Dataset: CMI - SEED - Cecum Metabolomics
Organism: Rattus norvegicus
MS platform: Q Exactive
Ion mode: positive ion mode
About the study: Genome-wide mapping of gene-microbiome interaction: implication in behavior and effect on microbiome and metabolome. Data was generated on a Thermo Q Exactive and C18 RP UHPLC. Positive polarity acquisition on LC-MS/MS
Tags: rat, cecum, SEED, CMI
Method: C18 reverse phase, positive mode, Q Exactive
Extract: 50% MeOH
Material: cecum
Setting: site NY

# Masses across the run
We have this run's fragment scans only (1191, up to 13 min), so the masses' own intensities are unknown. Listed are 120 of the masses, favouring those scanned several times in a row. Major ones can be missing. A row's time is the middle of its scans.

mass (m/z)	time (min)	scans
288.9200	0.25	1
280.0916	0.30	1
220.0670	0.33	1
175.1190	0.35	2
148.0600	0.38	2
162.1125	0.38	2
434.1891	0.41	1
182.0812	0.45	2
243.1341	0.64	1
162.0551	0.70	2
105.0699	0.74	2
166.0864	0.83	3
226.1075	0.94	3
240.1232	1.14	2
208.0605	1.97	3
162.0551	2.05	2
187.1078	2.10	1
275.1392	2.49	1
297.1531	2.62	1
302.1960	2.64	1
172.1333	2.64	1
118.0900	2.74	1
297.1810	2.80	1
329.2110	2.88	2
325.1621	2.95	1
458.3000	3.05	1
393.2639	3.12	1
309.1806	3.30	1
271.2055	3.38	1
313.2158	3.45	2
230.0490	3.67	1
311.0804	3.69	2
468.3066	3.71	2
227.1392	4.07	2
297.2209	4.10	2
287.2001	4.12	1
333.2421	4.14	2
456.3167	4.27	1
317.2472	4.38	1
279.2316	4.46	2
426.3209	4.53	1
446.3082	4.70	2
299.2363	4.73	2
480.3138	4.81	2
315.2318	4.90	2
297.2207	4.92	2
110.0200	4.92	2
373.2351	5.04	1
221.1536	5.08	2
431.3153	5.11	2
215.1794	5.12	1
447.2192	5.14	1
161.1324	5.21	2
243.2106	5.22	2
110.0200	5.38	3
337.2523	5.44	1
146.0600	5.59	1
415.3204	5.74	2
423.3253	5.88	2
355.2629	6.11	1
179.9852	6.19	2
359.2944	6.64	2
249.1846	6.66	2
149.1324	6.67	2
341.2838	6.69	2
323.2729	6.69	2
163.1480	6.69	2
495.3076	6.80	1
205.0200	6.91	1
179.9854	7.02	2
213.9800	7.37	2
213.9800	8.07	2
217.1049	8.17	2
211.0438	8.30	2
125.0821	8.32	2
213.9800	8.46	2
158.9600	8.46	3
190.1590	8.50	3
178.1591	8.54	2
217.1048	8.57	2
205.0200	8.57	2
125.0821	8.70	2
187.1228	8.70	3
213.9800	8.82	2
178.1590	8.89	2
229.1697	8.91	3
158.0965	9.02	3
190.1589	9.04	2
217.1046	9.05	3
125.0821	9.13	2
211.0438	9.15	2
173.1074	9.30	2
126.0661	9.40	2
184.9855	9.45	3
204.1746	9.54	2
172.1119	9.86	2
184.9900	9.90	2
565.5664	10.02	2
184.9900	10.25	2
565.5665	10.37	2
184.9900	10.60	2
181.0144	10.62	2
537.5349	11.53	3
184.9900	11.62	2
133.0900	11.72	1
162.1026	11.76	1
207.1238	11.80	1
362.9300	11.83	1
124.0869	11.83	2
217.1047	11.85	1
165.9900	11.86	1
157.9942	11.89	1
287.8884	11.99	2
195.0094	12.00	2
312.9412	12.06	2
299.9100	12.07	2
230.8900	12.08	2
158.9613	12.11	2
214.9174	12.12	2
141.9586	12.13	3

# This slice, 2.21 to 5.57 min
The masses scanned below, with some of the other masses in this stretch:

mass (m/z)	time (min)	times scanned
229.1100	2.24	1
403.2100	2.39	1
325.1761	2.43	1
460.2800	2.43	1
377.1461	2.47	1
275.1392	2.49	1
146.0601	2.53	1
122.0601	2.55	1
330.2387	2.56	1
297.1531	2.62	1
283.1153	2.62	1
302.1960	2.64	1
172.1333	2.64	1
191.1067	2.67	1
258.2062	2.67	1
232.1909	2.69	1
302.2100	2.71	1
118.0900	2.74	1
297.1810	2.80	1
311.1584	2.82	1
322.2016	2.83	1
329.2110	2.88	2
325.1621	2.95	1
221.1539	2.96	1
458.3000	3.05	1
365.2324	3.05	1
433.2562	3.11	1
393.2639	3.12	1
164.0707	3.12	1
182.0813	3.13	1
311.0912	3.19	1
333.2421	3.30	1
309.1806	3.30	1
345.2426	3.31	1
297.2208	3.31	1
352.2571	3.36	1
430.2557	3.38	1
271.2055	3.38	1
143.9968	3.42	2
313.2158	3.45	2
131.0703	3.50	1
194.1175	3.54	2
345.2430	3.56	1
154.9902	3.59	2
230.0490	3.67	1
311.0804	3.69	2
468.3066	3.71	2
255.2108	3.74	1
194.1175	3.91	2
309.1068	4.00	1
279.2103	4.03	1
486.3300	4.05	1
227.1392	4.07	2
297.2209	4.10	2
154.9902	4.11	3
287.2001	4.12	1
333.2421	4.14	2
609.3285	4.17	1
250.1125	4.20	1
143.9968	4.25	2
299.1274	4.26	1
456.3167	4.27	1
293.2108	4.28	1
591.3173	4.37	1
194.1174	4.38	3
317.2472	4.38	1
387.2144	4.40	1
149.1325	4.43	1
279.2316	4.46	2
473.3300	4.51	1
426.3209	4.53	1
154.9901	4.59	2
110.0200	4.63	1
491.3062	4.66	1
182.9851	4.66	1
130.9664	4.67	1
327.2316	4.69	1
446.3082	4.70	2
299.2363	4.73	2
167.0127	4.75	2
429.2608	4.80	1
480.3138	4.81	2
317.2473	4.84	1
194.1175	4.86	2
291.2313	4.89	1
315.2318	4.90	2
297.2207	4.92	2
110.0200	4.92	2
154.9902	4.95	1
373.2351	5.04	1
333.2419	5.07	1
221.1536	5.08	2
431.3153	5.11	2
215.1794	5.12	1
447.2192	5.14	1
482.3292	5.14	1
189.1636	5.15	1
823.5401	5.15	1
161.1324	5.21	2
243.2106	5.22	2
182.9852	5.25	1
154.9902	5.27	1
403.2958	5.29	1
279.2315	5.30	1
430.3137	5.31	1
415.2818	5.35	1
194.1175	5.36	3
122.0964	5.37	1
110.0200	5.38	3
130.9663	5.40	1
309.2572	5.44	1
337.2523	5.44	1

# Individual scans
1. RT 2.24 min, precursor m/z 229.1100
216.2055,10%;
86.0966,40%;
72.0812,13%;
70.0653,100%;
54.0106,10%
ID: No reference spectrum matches. Ranked ion formulas (unconfirmed): C11H18ClN2O+, score 0.31. Fragments with one fitting formula: 86.0966 C5H12N+, 72.0812 C4H10N+, 70.0653 C4H8N+.

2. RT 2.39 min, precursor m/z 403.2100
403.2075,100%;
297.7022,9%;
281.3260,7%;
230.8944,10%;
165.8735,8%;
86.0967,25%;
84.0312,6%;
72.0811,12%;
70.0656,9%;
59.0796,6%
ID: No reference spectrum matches. No formula scored well. Fragments with one fitting formula: 86.0967 C5H12N+, 72.0811 C4H10N+, 70.0656 C4H8N+.

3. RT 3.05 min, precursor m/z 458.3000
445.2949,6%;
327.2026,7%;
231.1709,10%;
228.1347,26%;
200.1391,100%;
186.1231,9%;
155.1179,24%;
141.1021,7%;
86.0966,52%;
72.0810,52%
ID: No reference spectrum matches. Ranked ion formulas (unconfirmed): C26H40N3O4+, score 0.11. Fragments with one fitting formula: 155.1179 C8H15N2O+, 141.1021 C7H13N2O+, 86.0966 C5H12N+, 72.0810 C4H10N+.

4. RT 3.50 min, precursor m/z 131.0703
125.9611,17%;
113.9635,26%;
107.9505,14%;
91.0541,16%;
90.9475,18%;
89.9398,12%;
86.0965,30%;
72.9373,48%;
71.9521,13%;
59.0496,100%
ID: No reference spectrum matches. No formula scored well. Fragments with one fitting formula: 59.0496 C3H7O+.

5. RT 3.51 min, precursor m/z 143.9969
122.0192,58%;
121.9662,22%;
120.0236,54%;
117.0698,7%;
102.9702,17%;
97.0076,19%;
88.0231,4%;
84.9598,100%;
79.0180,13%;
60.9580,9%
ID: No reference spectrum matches. No formula scored well. Fragments with one fitting formula: 79.0180 C5H3O+.

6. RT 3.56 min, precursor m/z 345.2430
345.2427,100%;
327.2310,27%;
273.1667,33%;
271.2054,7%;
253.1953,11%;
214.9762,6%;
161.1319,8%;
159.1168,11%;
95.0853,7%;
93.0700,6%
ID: Ion formula probably C22H33O3+.
Annotated peaks: 93.0700 = C7H9+ | 95.0853 = C7H11+ | 159.1168 = C12H15+ | 161.1319 = C12H17+ | 253.1953 = C19H25+ (C3H8O3 lost) | 271.2054 = C19H27O+ (C3H6O2 lost) | 327.2310 = C22H31O2+ (H2O lost) | 345.2427 = C22H33O3+ (precursor)

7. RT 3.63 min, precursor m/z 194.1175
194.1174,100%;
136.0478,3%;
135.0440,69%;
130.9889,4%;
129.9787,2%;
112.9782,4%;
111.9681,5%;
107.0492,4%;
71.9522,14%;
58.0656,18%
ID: C11H16NO2+; most likely C11H16NO2 as [M]+. No structure assigned.
Annotated peaks: 58.0656 = C3H8N+ | 107.0492 = C7H7O+ (C4H9NO lost) | 135.0440 = C8H7O2+ (C3H9N lost) | 194.1174 = C11H16NO2+ (precursor)
Chance of each structure for C11H16NO2 [M]+: 48% (4-carboxyphenyl)methyl-trimethylazanium, C[N+](C)(C)Cc1ccc(C(=O)O)cc1 | 3% (3-carboxyphenyl)methyl-trimethylazanium, C[N+](C)(C)Cc1cccc(C(=O)O)c1 | 49% not listed

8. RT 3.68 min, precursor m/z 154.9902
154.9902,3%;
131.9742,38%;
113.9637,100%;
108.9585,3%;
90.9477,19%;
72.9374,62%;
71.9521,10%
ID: Reads as inorganic or metal-containing ion.

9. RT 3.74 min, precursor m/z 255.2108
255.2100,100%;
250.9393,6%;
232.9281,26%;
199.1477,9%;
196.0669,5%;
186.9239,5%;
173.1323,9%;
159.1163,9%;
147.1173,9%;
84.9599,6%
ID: Composition C19H27+; not identified further.

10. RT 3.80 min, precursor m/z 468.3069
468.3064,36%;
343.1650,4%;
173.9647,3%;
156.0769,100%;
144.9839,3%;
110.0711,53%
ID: Ion formula probably C24H42N3O6+. Likely class: Carboxylic acids and derivatives.
Annotated peaks: 110.0711 = C5H8N3+ | 156.0769 = C6H10N3O2+ | 468.3064 = C24H42N3O6+ (precursor)

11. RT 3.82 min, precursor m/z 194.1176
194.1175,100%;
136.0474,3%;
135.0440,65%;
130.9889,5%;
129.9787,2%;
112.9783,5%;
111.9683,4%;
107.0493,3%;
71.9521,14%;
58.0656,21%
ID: C11H16NO2+; most likely C11H16NO2 as [M]+. No structure assigned.
Annotated peaks: 58.0656 = C3H8N+ | 107.0493 = C7H7O+ (C4H9NO lost) | 135.0440 = C8H7O2+ (C3H9N lost) | 194.1175 = C11H16NO2+ (precursor)
Chance of each structure for C11H16NO2 [M]+: 48% (4-carboxyphenyl)methyl-trimethylazanium, C[N+](C)(C)Cc1ccc(C(=O)O)cc1 | 3% (3-carboxyphenyl)methyl-trimethylazanium, C[N+](C)(C)Cc1cccc(C(=O)O)c1 | 49% not listed

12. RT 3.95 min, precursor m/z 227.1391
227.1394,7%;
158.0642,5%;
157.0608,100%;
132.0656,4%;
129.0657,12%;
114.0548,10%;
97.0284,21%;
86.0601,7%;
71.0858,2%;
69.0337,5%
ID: Tentatively pentobarbital, CCCC(C)C1(CC)C(=O)NC(=O)NC1=O (C11H18N2O3, [M+H]+).
Annotated peaks: 69.0337 = C4H5O+ | 86.0601 = C4H8NO+ | 97.0284 = C5H5O2+ | 114.0548 = C5H8NO2+ | 129.0657 = C5H9N2O2+ (C6H10O lost) | 157.0608 = C6H9N2O3+ (C5H10 lost) | 227.1394 = C11H19N2O3+ (precursor)
Chance of each structure for C11H18N2O3 [M+H]+: 57% pentobarbital, CCCC(C)C1(CC)C(=O)NC(=O)NC1=O | 6% 5-ethyl-5-pentan-3-yl-1,3-diazinane-2,4,6-trione, CCC(CC)C1(CC)C(=O)NC(=O)NC1=O | 6% Amobarbital, CCC1(CCC(C)C)C(=O)N=C(O)NC1=O | 5% 5-ethyl-1-pentan-2-yl-1,3-diazinane-2,4,6-trione, CCCC(C)N1C(=O)NC(=O)C(CC)C1=O | 26% not listed

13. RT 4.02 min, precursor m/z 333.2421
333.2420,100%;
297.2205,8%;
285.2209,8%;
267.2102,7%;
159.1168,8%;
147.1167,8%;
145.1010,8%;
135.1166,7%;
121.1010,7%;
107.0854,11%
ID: [M+H]+ of C21H32O3; a weak lead is Alfaxalone, CC(=O)C1CCC2C3CCC4CC(O)CCC4(C)C3C(=O)CC12C or something close to it. Likely class: Steroids and steroid derivatives.
Annotated peaks: 107.0854 = C8H11+ | 121.1010 = C9H13+ | 135.1166 = C10H15+ | 145.1010 = C11H13+ | 147.1167 = C11H15+ | 159.1168 = C12H15+ | 267.2102 = C20H27+ | 285.2209 = C20H29O+ (CH4O2 lost) | 297.2205 = C21H29O+ (2 H2O lost) | 333.2420 = C21H33O3+ (precursor)
Chance of each structure for C21H32O3 [M+H]+: 47% Alfaxalone, CC(=O)C1CCC2C3CCC4CC(O)CCC4(C)C3C(=O)CC12C | 6% CC(=O)C1CCC2C3CCC4CC(O)CCC4(C)C3C3OC3C12C | 47% not listed

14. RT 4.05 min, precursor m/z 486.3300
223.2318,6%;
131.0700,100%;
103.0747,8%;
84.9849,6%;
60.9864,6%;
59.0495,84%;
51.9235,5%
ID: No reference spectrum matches. No formula scored well. Fragments with one fitting formula: 131.0700 C6H11O3+, 59.0495 C3H7O+.

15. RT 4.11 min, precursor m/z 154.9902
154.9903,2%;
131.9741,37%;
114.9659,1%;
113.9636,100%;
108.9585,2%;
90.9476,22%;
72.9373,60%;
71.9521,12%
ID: Reads as inorganic or metal-containing ion.

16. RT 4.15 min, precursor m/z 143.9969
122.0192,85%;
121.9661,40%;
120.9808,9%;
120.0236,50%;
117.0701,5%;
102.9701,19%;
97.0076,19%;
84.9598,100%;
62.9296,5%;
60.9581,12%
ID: Reads as inorganic or metal-containing ion. A better scan would help confirm this.

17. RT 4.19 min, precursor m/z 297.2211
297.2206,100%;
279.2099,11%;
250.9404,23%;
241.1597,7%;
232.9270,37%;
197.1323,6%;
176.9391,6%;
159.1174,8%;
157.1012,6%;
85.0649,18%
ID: Comes out with scan 13, and the two masses fit one molecule, C21H32O3, as [M+H]+ there and [M+H-2H2O]+ here. The ion is then C21H29O+.

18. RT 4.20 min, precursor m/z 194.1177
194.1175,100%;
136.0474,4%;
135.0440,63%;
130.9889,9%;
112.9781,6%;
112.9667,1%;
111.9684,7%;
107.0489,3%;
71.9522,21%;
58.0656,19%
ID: C11H16NO2+; most likely C11H16NO2 as [M]+. No structure assigned.
Annotated peaks: 58.0656 = C3H8N+ | 107.0489 = C7H7O+ (C4H9NO lost) | 135.0440 = C8H7O2+ (C3H9N lost) | 194.1175 = C11H16NO2+ (precursor)
Chance of each structure for C11H16NO2 [M]+: 48% (4-carboxyphenyl)methyl-trimethylazanium, C[N+](C)(C)Cc1ccc(C(=O)O)cc1 | 3% (3-carboxyphenyl)methyl-trimethylazanium, C[N+](C)(C)Cc1cccc(C(=O)O)c1 | 49% not listed

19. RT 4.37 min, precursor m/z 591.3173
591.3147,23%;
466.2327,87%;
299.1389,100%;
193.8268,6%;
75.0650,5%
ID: Ion formula probably C33H43N4O6+.
Annotated peaks: 299.1389 = C17H19N2O3+ | 466.2327 = C26H32N3O5+ | 591.3147 = C33H43N4O6+ (precursor)

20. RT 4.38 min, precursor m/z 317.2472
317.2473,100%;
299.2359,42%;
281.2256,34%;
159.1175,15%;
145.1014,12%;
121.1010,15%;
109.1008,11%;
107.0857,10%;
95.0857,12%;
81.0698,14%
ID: Tentatively pregnenolone, CC(=O)C1CCC2C3CC=C4CC(O)CCC4(C)C3CCC12C (C21H32O2, [M+H]+). Likely class: Steroids and steroid derivatives.
Annotated peaks: 81.0698 = C6H9+ | 95.0857 = C7H11+ | 107.0857 = C8H11+ | 109.1008 = C8H13+ | 121.1010 = C9H13+ | 145.1014 = C11H13+ | 159.1175 = C12H15+ | 281.2256 = C21H29+ (2 H2O lost) | 299.2359 = C21H31O+ (H2O lost) | 317.2473 = C21H33O2+ (precursor)
Chance of each structure: 65% pregnenolone, CC(=O)C1CCC2C3CC=C4CC(O)CCC4(C)C3CCC12C as [M+H]+ | 3% CC(=O)C1CCC2C3CC(O)C4CC(O)CCC4(C)C3CCC12C as [M+H-H2O]+ | 3% CC12CCC(O)CC1CCC1C2CCC23CCC(=O)C2CCC13 as [M+H]+ | 3% CC=C1CCC2C3C(O)C(O)C4CC(O)CCC4(C)C3CCC12C as [M+H-H2O]+ | 26% not listed

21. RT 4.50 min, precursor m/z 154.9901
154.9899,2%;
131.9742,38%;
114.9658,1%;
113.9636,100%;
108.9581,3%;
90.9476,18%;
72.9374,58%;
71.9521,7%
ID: Reads as inorganic or metal-containing ion.

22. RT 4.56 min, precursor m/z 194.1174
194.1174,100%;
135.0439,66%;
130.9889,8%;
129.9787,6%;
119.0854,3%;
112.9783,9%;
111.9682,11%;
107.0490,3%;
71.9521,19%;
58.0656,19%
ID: C11H16NO2+; most likely C11H16NO2 as [M]+. No structure assigned.
Annotated peaks: 58.0656 = C3H8N+ | 107.0490 = C7H7O+ (C4H9NO lost) | 119.0854 = C9H11+ (C2H5NO2 lost) | 135.0439 = C8H7O2+ (C3H9N lost) | 194.1174 = C11H16NO2+ (precursor)
Chance of each structure for C11H16NO2 [M]+: 48% (4-carboxyphenyl)methyl-trimethylazanium, C[N+](C)(C)Cc1ccc(C(=O)O)cc1 | 3% (3-carboxyphenyl)methyl-trimethylazanium, C[N+](C)(C)Cc1cccc(C(=O)O)c1 | 49% not listed

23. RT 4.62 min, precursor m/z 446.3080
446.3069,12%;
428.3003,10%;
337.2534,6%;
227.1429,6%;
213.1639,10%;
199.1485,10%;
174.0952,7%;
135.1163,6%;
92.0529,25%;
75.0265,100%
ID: Ion formula probably C27H44NO2S+.
Annotated peaks: 75.0265 = C3H7S+ | 92.0529 = C3H10NS+ | 135.1163 = C10H15+ | 174.0952 = C8H16NOS+ | 199.1485 = C15H19+ | 213.1639 = C16H21+ | 227.1429 = C16H19O+ | 337.2534 = C24H33O+ | 446.3069 = C27H44NO2S+ (precursor)
Chance of each structure for C27H45NO3S [M+H-H2O]+: 14% CSCCNC(=O)CCC(C)C1CCC2C3C(=O)CC4CC(O)CCC4(C)C3CCC12C (in silico) | 86% not listed

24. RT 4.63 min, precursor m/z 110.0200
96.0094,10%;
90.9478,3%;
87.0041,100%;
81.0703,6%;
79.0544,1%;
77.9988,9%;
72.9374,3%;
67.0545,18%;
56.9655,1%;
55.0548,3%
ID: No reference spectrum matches. No formula scored well.

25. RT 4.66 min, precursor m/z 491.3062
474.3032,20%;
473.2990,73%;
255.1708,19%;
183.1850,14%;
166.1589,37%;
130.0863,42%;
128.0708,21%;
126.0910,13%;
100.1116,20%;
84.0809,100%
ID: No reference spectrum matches. No formula scored well. Fragments with one fitting formula: 166.1589 C11H20N+, 130.0863 C6H12NO2+, 128.0708 C6H10NO2+, 126.0910 C7H12NO+, 100.1116 C6H14N+, 84.0809 C5H10N+.

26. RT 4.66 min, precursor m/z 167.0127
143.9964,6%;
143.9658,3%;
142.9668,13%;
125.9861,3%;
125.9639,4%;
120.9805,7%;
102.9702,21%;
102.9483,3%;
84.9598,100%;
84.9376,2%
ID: Reads as inorganic or metal-containing ion.

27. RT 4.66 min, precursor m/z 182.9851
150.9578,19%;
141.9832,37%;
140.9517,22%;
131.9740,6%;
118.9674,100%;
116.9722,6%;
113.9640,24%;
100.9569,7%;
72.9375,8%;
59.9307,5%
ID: Reads as inorganic or metal-containing ion.

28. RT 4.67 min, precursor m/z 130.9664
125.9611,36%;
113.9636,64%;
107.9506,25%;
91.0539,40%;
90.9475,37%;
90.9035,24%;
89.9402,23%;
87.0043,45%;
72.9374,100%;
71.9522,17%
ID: Reads as inorganic or metal-containing ion.

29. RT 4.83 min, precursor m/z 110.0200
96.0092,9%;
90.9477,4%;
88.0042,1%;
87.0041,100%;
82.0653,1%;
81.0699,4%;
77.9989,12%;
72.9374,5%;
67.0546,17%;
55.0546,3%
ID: Reads as inorganic or metal-containing ion. A better scan would help confirm this.

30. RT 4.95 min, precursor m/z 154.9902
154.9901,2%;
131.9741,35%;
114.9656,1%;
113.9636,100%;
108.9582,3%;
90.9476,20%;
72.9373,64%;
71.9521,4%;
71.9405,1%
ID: Reads as inorganic or metal-containing ion.

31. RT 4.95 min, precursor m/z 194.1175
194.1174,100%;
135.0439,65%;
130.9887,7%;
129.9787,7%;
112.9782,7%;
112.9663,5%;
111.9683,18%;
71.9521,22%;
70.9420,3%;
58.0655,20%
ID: C11H16NO2+; most likely C11H16NO2 as [M]+. No structure assigned.
Annotated peaks: 58.0655 = C3H8N+ | 135.0439 = C8H7O2+ (C3H9N lost) | 194.1174 = C11H16NO2+ (precursor)
Chance of each structure for C11H16NO2 [M]+: 48% (4-carboxyphenyl)methyl-trimethylazanium, C[N+](C)(C)Cc1ccc(C(=O)O)cc1 | 3% (3-carboxyphenyl)methyl-trimethylazanium, C[N+](C)(C)Cc1cccc(C(=O)O)c1 | 49% not listed

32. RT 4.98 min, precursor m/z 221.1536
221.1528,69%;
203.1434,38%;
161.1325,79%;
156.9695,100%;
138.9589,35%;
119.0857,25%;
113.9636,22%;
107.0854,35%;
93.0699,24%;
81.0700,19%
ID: C14H21O2+; most likely C14H20O2 as [M+H]+. No structure assigned.
Annotated peaks: 81.0700 = C6H9+ | 93.0699 = C7H9+ | 107.0854 = C8H11+ | 119.0857 = C9H11+ | 161.1325 = C12H17+ (C2H4O2 lost) | 203.1434 = C14H19O+ (H2O lost) | 221.1528 = C14H21O2+ (precursor)
Chance of each structure for C14H20O2 [M+H]+: 10% C=C1CCCC2(C)CC3OC(=O)CC3CC12 | 90% not listed

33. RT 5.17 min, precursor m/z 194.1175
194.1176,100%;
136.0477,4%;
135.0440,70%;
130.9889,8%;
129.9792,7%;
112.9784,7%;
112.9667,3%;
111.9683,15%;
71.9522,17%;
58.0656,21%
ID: C11H16NO2+; most likely C11H16NO2 as [M]+. No structure assigned.
Annotated peaks: 58.0656 = C3H8N+ | 135.0440 = C8H7O2+ (C3H9N lost) | 194.1176 = C11H16NO2+ (precursor)
Chance of each structure for C11H16NO2 [M]+: 48% (4-carboxyphenyl)methyl-trimethylazanium, C[N+](C)(C)Cc1ccc(C(=O)O)cc1 | 3% (3-carboxyphenyl)methyl-trimethylazanium, C[N+](C)(C)Cc1cccc(C(=O)O)c1 | 49% not listed

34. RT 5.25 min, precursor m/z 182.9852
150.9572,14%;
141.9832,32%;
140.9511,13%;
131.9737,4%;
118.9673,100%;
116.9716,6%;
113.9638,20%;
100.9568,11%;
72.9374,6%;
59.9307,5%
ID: Reads as inorganic or metal-containing ion.

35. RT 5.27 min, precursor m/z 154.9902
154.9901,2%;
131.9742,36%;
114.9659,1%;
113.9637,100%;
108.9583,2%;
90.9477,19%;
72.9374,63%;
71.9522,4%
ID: Reads as inorganic or metal-containing ion.

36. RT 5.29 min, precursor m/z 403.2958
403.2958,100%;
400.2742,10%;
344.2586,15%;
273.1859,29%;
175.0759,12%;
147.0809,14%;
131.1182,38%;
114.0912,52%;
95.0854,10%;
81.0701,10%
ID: Ion formula probably C24H39N2O3+.
Annotated peaks: 81.0701 = C6H9+ | 95.0854 = C7H11+ | 114.0912 = C6H12NO+ | 131.1182 = C6H15N2O+ | 147.0809 = C10H11O+ | 175.0759 = C11H11O2+ | 344.2586 = C22H34NO2+ (C2H5NO lost) | 403.2958 = C24H39N2O3+ (precursor)

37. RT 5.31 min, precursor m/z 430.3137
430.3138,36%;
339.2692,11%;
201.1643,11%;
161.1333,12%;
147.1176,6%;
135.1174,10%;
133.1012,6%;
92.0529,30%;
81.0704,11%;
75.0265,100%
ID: C27H44NOS+; most likely C27H47NO3S as [M+H-2H2O]+. No structure assigned.
Annotated peaks: 75.0265 = C3H7S+ | 81.0704 = C6H9+ | 92.0529 = C3H10NS+ | 133.1012 = C10H13+ | 135.1174 = C10H15+ | 147.1176 = C11H15+ | 161.1333 = C12H17+ | 201.1643 = C15H21+ | 339.2692 = C24H35O+ (C3H9NS lost) | 430.3138 = C27H44NOS+ (precursor)
Chance of each structure for C27H47NO3S [M+H-2H2O]+: 24% CSCCNC(=O)CCC(C)C1CCC2C3C(O)CC4CC(O)CCC4(C)C3CCC12C | 11% CSCCNC(=O)CCC(C)C1CCC2C3CC(O)C4CC(O)CCC4(C)C3CCC12C (in silico) | 4% CSCCNC(=O)CCC(C)C1CCC2C3CCC4CC(O)CCC4(C)C3CC(O)C12C | 61% not listed

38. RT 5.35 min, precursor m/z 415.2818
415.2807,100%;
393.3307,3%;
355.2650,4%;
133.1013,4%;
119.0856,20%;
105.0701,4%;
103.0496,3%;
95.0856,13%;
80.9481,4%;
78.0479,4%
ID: Ion formula probably C24H40NaO4+.
Annotated peaks: 95.0856 = C7H11+ | 105.0701 = C8H9+ | 119.0856 = C9H11+ | 133.1013 = C10H13+ | 415.2807 = C24H40NaO4+ (precursor)
Chance of each structure for C24H40O4 [M+Na]+: 25% C=CC(C)(CCC1C(C)(OC(C)=O)CCC2C(C)(C)CCCC21C)OC(C)=O | 17% CC(=O)OCCC(C)CCC1C(C)=CCC2C(C)(C)C(OC(C)=O)CCC12C | 58% not listed

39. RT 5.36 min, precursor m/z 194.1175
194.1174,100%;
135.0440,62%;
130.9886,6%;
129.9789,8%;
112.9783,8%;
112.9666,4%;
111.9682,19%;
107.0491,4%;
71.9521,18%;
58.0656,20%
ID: C11H16NO2+; most likely C11H16NO2 as [M]+. No structure assigned.
Annotated peaks: 58.0656 = C3H8N+ | 107.0491 = C7H7O+ (C4H9NO lost) | 135.0440 = C8H7O2+ (C3H9N lost) | 194.1174 = C11H16NO2+ (precursor)
Chance of each structure for C11H16NO2 [M]+: 48% (4-carboxyphenyl)methyl-trimethylazanium, C[N+](C)(C)Cc1ccc(C(=O)O)cc1 | 3% (3-carboxyphenyl)methyl-trimethylazanium, C[N+](C)(C)Cc1cccc(C(=O)O)c1 | 49% not listed

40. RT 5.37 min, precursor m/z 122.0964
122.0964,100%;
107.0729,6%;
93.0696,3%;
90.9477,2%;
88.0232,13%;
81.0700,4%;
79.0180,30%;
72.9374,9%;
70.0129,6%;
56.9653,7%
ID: C8H12N+; most likely C8H11N as [M+H]+. No structure assigned.

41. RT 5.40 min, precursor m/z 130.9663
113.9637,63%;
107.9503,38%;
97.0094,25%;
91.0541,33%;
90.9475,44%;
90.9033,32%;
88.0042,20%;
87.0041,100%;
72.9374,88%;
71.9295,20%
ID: Reads as inorganic or metal-containing ion.

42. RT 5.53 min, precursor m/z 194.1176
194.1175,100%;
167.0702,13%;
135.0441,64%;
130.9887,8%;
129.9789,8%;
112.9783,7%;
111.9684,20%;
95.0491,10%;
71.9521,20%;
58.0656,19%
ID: C11H16NO2+; most likely C11H16NO2 as [M]+. No structure assigned.
Annotated peaks: 58.0656 = C3H8N+ | 95.0491 = C6H7O+ (C5H9NO lost) | 135.0441 = C8H7O2+ (C3H9N lost) | 194.1175 = C11H16NO2+ (precursor)
Chance of each structure for C11H16NO2 [M]+: 48% (4-carboxyphenyl)methyl-trimethylazanium, C[N+](C)(C)Cc1ccc(C(=O)O)cc1 | 3% (3-carboxyphenyl)methyl-trimethylazanium, C[N+](C)(C)Cc1cccc(C(=O)O)c1 | 49% not listed

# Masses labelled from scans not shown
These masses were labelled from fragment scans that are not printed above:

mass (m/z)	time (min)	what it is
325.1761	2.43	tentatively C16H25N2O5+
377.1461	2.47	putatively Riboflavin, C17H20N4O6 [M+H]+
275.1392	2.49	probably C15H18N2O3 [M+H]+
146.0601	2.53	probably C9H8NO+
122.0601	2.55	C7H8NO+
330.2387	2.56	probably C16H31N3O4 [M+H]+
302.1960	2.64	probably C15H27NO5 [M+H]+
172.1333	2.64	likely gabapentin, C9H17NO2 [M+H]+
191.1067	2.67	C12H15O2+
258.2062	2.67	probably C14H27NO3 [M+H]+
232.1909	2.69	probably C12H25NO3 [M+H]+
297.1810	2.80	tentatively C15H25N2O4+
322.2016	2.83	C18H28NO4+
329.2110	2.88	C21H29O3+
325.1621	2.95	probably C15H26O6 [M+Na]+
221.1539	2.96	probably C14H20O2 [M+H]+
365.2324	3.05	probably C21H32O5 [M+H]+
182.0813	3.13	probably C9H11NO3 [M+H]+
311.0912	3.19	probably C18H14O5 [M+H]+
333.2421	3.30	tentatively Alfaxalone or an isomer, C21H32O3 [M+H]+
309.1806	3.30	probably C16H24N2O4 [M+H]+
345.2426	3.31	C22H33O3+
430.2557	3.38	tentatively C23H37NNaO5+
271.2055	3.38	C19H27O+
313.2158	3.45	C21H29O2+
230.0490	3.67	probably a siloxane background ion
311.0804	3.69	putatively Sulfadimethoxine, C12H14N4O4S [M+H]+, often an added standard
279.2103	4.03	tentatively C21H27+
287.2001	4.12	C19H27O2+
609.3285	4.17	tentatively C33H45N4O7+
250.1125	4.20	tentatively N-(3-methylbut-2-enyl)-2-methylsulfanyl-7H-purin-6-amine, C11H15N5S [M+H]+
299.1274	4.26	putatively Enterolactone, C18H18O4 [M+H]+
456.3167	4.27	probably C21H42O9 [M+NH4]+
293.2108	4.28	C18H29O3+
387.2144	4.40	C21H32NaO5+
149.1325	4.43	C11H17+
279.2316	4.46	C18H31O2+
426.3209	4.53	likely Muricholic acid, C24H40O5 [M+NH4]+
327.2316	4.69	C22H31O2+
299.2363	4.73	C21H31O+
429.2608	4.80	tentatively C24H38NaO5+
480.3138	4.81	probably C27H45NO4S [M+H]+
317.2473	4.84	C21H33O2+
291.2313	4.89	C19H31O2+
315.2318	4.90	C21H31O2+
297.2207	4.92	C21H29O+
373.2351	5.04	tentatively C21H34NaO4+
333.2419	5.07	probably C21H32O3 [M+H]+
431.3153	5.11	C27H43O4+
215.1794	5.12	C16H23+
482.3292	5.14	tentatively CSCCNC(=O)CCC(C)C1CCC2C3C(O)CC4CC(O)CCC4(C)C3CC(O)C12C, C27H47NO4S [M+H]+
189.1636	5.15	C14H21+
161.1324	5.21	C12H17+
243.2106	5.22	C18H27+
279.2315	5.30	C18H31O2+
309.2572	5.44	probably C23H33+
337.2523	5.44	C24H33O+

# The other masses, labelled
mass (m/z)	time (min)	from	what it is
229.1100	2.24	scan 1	no label
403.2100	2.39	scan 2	no label
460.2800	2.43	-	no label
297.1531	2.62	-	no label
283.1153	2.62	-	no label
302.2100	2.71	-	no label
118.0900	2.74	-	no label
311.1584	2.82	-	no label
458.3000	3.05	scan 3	no label
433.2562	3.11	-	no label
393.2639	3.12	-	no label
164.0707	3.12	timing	probably [M+H-H2O]+ of the molecule that gives 182.0813 (C9H11NO3)
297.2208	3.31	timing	probably [M+H-2H2O]+ of the molecule that gives 333.2421 (tentatively Alfaxalone or an isomer)
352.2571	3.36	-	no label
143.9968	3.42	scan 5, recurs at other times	no label (perhaps background, or a peak's tail)
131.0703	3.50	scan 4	no label
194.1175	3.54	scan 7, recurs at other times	probably C11H16NO2 [M]+ (perhaps background, or a peak's tail)
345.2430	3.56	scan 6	tentatively C22H33O3+
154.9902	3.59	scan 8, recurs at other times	probably an inorganic or metal-containing ion (perhaps background, or a peak's tail)
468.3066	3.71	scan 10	tentatively C24H42N3O6+
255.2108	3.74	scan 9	probably C19H27+
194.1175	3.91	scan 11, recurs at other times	probably C11H16NO2 [M]+ (perhaps background, or a peak's tail)
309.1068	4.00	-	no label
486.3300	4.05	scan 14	no label
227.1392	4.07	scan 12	tentatively pentobarbital, C11H18N2O3 [M+H]+
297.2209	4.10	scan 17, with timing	probably [M+H-2H2O]+ of the molecule that gives 333.2421 (tentatively Alfaxalone or an isomer)
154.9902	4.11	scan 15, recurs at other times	probably an inorganic or metal-containing ion (perhaps background, or a peak's tail)
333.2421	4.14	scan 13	tentatively Alfaxalone or an isomer, C21H32O3 [M+H]+
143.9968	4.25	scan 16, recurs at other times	probably an inorganic or metal-containing ion (perhaps background, or a peak's tail)
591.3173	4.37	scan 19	tentatively C33H43N4O6+
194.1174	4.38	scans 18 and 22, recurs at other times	probably C11H16NO2 [M]+ (perhaps background, or a peak's tail)
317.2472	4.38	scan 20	tentatively pregnenolone, C21H32O2 [M+H]+
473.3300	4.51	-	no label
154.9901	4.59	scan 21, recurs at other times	probably an inorganic or metal-containing ion (perhaps background, or a peak's tail)
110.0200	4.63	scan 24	no label
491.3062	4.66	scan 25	no label
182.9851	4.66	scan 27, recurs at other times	probably an inorganic or metal-containing ion (perhaps background, or a peak's tail)
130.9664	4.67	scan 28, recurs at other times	probably an inorganic or metal-containing ion (perhaps background, or a peak's tail)
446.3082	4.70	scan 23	tentatively C27H44NO2S+
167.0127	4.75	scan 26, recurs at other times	probably an inorganic or metal-containing ion (perhaps background, or a peak's tail)
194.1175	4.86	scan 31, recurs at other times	probably C11H16NO2 [M]+ (perhaps background, or a peak's tail)
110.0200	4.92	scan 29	probably an inorganic or metal-containing ion
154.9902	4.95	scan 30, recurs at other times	probably an inorganic or metal-containing ion (perhaps background, or a peak's tail)
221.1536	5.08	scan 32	probably C14H20O2 [M+H]+
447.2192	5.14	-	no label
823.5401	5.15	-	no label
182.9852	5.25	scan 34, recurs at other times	probably an inorganic or metal-containing ion (perhaps background, or a peak's tail)
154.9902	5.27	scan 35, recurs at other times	probably an inorganic or metal-containing ion (perhaps background, or a peak's tail)
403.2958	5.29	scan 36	tentatively C24H39N2O3+
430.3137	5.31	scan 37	probably C27H47NO3S [M+H-2H2O]+
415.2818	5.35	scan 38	tentatively C24H40NaO4+
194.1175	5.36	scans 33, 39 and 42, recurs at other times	probably C11H16NO2 [M]+ (perhaps background, or a peak's tail)
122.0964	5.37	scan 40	probably C8H11N [M+H]+
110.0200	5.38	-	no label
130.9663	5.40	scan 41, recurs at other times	probably an inorganic or metal-containing ion (perhaps background, or a peak's tail)

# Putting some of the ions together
- At 3.13 min, 2 masses probably come from one molecule, C9H11NO3: 182.0813 [M+H]+ and 164.0707 [M+H-H2O]+.
- At 3.30 min, 2 masses probably come from one molecule, tentatively Alfaxalone or an isomer (C21H32O3): 333.2421 [M+H]+ and 297.2208 [M+H-2H2O]+.
- At 4.14 min, 2 masses probably come from one molecule, tentatively Alfaxalone or an isomer (C21H32O3): 333.2421 [M+H]+ and 297.2209 [M+H-2H2O]+.